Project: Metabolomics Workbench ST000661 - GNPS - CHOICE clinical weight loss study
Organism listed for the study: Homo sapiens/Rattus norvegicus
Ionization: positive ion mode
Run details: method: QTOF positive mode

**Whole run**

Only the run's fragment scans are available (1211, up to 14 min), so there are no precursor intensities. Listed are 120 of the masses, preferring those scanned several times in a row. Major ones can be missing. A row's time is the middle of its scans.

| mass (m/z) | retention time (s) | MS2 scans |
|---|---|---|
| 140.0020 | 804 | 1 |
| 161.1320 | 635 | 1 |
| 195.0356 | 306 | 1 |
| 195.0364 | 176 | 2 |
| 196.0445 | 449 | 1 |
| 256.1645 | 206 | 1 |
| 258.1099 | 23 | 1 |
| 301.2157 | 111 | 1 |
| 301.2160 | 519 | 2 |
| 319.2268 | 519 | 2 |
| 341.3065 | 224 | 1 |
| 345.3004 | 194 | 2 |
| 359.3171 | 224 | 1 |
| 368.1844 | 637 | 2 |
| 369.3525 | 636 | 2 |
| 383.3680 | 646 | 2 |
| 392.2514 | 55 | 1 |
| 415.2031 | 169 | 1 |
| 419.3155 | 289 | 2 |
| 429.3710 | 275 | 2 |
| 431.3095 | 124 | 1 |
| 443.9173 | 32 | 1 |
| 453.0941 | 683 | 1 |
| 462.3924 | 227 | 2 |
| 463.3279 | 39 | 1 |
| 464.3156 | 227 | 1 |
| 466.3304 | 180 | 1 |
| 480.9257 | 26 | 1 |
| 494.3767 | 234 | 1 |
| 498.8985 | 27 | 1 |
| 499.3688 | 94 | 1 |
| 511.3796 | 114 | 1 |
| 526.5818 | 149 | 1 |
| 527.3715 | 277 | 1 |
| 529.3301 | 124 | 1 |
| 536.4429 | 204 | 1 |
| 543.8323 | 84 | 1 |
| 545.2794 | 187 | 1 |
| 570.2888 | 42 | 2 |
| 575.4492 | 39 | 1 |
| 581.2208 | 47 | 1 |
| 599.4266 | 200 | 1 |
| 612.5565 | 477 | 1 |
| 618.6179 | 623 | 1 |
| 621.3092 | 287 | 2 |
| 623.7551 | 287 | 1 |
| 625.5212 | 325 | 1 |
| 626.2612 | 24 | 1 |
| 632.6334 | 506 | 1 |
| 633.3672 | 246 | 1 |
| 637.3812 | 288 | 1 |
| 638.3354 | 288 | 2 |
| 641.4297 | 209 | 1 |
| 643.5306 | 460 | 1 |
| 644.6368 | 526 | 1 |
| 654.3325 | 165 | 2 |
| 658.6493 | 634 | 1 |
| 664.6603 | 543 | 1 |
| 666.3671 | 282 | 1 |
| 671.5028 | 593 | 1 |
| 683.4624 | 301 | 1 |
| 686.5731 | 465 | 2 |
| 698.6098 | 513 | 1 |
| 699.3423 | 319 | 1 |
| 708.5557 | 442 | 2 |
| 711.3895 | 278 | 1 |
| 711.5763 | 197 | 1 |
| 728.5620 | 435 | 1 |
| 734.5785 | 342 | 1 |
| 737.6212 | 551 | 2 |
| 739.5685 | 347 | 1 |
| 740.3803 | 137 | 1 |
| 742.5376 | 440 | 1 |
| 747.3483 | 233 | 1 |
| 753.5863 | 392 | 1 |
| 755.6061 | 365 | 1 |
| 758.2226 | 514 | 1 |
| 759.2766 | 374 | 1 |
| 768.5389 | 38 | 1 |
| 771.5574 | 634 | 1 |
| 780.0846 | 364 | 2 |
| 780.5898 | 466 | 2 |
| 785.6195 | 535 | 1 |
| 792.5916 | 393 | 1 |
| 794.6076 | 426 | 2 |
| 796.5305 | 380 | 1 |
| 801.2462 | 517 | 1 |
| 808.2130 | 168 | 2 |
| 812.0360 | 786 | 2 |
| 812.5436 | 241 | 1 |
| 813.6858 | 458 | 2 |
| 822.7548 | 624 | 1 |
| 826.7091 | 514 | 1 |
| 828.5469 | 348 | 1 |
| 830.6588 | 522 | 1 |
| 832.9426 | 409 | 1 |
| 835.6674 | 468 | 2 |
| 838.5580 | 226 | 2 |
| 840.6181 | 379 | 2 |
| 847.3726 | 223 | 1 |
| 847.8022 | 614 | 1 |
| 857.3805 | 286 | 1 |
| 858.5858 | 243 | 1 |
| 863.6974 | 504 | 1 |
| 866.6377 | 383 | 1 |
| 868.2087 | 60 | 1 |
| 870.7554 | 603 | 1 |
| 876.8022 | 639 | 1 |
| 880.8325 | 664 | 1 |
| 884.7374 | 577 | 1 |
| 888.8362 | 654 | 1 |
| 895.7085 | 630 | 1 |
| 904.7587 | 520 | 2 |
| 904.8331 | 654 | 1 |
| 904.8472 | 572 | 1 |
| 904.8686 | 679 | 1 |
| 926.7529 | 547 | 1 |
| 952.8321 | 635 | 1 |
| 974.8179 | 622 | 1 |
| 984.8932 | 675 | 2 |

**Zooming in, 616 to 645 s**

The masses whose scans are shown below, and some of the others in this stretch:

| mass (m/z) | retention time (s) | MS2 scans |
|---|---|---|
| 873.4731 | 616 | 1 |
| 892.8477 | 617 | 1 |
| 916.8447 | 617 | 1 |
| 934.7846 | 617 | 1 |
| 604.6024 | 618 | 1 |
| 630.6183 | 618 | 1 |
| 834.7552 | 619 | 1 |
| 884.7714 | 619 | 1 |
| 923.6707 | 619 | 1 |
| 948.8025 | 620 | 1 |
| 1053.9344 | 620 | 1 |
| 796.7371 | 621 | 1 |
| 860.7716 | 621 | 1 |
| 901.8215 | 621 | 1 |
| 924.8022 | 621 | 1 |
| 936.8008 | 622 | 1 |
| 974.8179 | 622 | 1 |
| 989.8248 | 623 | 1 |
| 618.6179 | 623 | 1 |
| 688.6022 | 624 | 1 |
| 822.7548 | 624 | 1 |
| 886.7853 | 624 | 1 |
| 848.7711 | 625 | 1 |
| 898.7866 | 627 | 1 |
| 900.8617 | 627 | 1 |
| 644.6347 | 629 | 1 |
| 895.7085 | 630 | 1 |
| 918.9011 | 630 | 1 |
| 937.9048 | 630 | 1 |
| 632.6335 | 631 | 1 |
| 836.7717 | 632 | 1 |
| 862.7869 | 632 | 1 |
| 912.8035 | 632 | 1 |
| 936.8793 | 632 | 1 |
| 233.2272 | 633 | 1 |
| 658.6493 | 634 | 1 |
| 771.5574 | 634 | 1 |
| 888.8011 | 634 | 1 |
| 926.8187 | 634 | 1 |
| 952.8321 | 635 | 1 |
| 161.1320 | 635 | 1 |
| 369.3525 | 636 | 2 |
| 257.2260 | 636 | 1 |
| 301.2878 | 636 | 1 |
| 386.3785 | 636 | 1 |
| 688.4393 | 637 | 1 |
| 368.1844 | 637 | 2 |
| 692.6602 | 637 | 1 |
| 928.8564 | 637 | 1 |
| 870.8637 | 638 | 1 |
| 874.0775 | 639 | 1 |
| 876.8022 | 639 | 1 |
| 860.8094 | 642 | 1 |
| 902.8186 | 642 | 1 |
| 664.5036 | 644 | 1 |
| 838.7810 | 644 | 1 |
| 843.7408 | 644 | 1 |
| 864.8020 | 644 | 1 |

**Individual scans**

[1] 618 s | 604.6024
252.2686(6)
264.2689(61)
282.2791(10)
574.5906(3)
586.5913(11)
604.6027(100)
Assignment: ceramide; Cer 18:1;O2/22:0; C40H79NO3; [M+H-H2O]+.

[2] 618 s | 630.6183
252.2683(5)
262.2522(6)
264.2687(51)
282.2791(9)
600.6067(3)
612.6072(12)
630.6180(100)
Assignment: Composition C42H80NO2+; not identified further. Class: Sphingolipids.

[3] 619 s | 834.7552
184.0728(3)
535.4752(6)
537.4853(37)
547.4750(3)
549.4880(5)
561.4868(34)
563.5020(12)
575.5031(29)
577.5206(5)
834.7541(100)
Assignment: [M+NH4]+ of TG 49:2, C52H96O6 (rule-based lipid annotation).

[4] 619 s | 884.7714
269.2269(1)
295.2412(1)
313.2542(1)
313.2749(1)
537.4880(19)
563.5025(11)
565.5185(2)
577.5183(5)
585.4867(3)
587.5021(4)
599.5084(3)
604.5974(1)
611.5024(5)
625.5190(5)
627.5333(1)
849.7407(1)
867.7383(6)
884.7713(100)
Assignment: [M+NH4]+ of TG 53:5, C56H98O6 (rule-based lipid annotation).

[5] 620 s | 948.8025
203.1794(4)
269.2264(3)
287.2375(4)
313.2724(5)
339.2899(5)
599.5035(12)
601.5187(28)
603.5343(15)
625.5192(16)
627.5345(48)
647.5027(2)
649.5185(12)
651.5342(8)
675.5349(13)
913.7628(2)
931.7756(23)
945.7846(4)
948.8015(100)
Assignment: [M+NH4]+ of TG 58:8, C61H102O6 (rule-based lipid annotation).

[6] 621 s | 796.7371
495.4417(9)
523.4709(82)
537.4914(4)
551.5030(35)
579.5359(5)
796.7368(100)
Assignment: Level 3: TG 46:0 | C49H94O6 | [M+NH4]+.

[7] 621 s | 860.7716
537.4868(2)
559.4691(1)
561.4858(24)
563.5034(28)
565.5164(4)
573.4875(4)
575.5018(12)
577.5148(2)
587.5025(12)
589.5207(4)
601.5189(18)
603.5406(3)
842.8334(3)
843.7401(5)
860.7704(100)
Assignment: triacylglycerol; TG 51:3; C54H98O6; [M+NH4]+.

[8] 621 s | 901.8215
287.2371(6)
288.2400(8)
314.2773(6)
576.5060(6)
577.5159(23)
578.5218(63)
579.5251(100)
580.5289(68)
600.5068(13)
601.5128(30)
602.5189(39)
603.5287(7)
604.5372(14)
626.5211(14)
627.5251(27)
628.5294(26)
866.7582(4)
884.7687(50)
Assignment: Best ion formula, uncertain: C58H109O6+. Another ion of the same compound would help confirm this.

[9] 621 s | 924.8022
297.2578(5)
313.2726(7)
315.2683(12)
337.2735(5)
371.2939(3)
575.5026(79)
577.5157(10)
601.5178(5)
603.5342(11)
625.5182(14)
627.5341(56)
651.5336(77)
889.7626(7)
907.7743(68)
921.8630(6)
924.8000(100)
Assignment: Level 3: TG 56:6 | C59H102O6 | [M+NH4]+.

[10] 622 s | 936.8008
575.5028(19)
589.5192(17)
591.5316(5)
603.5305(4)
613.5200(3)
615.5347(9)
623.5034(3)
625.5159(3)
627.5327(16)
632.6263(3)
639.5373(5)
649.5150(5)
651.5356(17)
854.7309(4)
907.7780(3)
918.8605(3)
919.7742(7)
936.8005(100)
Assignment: Lipid: TG 57:7 (C60H102O6, [M+NH4]+). Only the total of carbons and double bonds is known.

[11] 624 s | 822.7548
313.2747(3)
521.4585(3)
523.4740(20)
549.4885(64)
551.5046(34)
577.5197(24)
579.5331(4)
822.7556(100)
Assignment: Lipid: TG 48:1 (C51H96O6, [M+NH4]+).

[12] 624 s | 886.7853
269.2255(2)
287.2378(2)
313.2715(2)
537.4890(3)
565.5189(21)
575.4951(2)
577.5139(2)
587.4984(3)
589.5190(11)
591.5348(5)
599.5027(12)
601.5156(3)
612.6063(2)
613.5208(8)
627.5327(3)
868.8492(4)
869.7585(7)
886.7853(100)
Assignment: [M+NH4]+ of TG 53:4, C56H100O6 (rule-based lipid annotation).

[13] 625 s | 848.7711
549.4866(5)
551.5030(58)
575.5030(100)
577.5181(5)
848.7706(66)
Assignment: Level 3: TG 50:2 | C53H98O6 | [M+NH4]+.

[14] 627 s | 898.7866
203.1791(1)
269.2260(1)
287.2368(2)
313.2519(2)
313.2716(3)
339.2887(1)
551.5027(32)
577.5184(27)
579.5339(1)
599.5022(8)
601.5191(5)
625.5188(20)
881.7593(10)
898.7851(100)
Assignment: Lipid: TG 54:5 (C57H100O6, [M+NH4]+).

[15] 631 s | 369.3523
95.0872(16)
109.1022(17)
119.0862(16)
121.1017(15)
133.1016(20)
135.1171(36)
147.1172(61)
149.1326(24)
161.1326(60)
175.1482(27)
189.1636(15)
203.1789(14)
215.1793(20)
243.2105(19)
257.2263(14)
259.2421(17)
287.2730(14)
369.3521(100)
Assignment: Composition C27H45+; not identified further.

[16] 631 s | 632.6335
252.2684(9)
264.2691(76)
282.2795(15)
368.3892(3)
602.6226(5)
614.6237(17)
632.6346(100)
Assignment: Composition C42H82NO2+; not identified further.

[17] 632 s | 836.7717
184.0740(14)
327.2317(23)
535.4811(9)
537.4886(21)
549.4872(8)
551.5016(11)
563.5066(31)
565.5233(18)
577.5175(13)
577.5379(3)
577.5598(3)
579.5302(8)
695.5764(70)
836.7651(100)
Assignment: [M+NH4]+ of TG 49:1, C52H98O6 (rule-based lipid annotation). Sum composition; the individual chains are not resolved.

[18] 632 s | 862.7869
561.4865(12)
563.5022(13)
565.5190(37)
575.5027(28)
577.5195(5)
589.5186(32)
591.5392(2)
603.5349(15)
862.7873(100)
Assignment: Lipid: TG 51:2 (C54H100O6, [M+NH4]+).

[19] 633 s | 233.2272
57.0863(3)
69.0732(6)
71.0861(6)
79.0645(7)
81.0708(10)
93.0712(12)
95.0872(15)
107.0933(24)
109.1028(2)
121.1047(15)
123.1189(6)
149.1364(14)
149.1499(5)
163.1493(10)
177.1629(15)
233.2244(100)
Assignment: By mass alone: 81.0708 C6H9+, 71.0861 C5H11+.

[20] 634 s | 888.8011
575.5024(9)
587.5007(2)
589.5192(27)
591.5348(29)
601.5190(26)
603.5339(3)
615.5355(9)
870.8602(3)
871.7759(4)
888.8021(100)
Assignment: [M+NH4]+ of TG 53:3, C56H102O6 (rule-based lipid annotation). Sum composition; the individual chains are not resolved.

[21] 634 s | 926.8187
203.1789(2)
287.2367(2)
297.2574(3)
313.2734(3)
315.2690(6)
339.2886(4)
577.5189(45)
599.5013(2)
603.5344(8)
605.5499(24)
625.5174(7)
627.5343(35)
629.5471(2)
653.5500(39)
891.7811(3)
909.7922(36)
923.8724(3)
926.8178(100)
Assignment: Lipid: TG 56:5 (C59H104O6, [M+NH4]+).

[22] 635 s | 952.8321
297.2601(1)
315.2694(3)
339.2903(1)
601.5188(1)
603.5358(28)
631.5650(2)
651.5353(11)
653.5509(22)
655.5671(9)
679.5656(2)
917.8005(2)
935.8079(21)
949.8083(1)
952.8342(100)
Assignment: Lipid: TG 58:6 (C61H106O6, [M+NH4]+). Only the total of carbons and double bonds is known.

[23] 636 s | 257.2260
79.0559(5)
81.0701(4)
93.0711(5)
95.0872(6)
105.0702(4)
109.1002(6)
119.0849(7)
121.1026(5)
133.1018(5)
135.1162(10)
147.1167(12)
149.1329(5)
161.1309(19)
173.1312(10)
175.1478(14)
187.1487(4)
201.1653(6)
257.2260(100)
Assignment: Composition C19H29+; not identified further.

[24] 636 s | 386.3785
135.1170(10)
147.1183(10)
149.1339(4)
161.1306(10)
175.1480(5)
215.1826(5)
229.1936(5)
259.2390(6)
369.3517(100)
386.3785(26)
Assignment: Composition C27H48N+; not identified further. Class: Steroids and steroid derivatives. This scan alone may not settle the call.

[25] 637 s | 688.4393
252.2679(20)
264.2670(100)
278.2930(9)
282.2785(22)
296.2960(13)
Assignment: Candidate ion formulas, none certain: C37H63NNaO9+ 0.31.

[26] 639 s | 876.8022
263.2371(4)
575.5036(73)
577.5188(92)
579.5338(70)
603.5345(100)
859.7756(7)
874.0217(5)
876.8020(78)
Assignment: Level 3: TG 52:2 | C55H102O6 | [M+NH4]+.

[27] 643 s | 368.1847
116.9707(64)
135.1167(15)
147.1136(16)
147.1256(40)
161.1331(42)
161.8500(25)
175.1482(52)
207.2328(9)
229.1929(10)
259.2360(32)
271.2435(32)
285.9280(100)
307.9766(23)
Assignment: Best ion formula, uncertain: C22H26NO4+. This scan alone may not settle the call. Much of the strong signal is not assigned to this ion.

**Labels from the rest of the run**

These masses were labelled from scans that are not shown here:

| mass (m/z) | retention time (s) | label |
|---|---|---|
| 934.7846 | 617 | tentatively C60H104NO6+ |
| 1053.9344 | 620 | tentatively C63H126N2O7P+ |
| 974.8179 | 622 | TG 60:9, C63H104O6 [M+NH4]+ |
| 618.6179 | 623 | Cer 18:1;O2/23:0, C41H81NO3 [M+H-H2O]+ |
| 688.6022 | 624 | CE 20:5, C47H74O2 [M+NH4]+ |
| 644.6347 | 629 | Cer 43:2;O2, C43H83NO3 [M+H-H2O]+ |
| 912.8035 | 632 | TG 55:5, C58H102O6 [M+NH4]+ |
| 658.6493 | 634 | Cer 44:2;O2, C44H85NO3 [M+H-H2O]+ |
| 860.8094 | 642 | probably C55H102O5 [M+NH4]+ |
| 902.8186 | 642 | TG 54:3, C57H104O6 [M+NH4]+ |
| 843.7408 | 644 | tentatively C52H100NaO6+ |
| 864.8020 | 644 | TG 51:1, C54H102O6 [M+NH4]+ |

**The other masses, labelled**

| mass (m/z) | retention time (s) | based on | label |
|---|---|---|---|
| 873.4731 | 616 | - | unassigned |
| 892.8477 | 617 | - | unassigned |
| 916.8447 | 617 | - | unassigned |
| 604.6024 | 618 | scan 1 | Cer 18:1;O2/22:0, C40H79NO3 [M+H-H2O]+ |
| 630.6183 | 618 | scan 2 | C42H80NO2+ |
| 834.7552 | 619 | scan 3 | TG 49:2, C52H96O6 [M+NH4]+ |
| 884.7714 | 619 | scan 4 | TG 53:5, C56H98O6 [M+NH4]+ |
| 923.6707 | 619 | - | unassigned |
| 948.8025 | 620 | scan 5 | TG 58:8, C61H102O6 [M+NH4]+ |
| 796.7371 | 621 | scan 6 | TG 46:0, C49H94O6 [M+NH4]+ |
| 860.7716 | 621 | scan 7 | TG 51:3, C54H98O6 [M+NH4]+ |
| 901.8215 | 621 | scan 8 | tentatively C58H109O6+ |
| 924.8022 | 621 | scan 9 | TG 56:6, C59H102O6 [M+NH4]+ |
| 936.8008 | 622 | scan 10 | TG 57:7, C60H102O6 [M+NH4]+ |
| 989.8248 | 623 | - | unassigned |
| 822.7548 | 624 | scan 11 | TG 48:1, C51H96O6 [M+NH4]+ |
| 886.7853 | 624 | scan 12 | TG 53:4, C56H100O6 [M+NH4]+ |
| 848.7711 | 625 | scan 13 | TG 50:2, C53H98O6 [M+NH4]+ |
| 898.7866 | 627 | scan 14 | TG 54:5, C57H100O6 [M+NH4]+ |
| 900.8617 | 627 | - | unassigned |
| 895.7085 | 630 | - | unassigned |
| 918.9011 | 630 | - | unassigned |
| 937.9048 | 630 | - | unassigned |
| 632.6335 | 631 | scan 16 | C42H82NO2+ |
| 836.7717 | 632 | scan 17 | TG 49:1, C52H98O6 [M+NH4]+ |
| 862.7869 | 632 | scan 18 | TG 51:2, C54H100O6 [M+NH4]+ |
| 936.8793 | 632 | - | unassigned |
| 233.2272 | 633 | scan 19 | unassigned |
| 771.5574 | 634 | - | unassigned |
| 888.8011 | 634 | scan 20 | TG 53:3, C56H102O6 [M+NH4]+ |
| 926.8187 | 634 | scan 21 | TG 56:5, C59H104O6 [M+NH4]+ |
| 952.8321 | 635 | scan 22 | TG 58:6, C61H106O6 [M+NH4]+ |
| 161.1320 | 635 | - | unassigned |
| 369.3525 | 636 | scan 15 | C27H45+ |
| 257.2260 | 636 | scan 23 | probably C19H29+ |
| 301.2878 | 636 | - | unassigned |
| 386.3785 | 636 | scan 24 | probably C27H48N+ |
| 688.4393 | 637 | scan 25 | unassigned |
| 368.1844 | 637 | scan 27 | tentatively C22H26NO4+ (the spectrum may be mixed) |
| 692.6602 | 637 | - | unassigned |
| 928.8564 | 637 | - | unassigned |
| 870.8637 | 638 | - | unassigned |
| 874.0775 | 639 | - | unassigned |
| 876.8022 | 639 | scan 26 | TG 52:2, C55H102O6 [M+NH4]+ |
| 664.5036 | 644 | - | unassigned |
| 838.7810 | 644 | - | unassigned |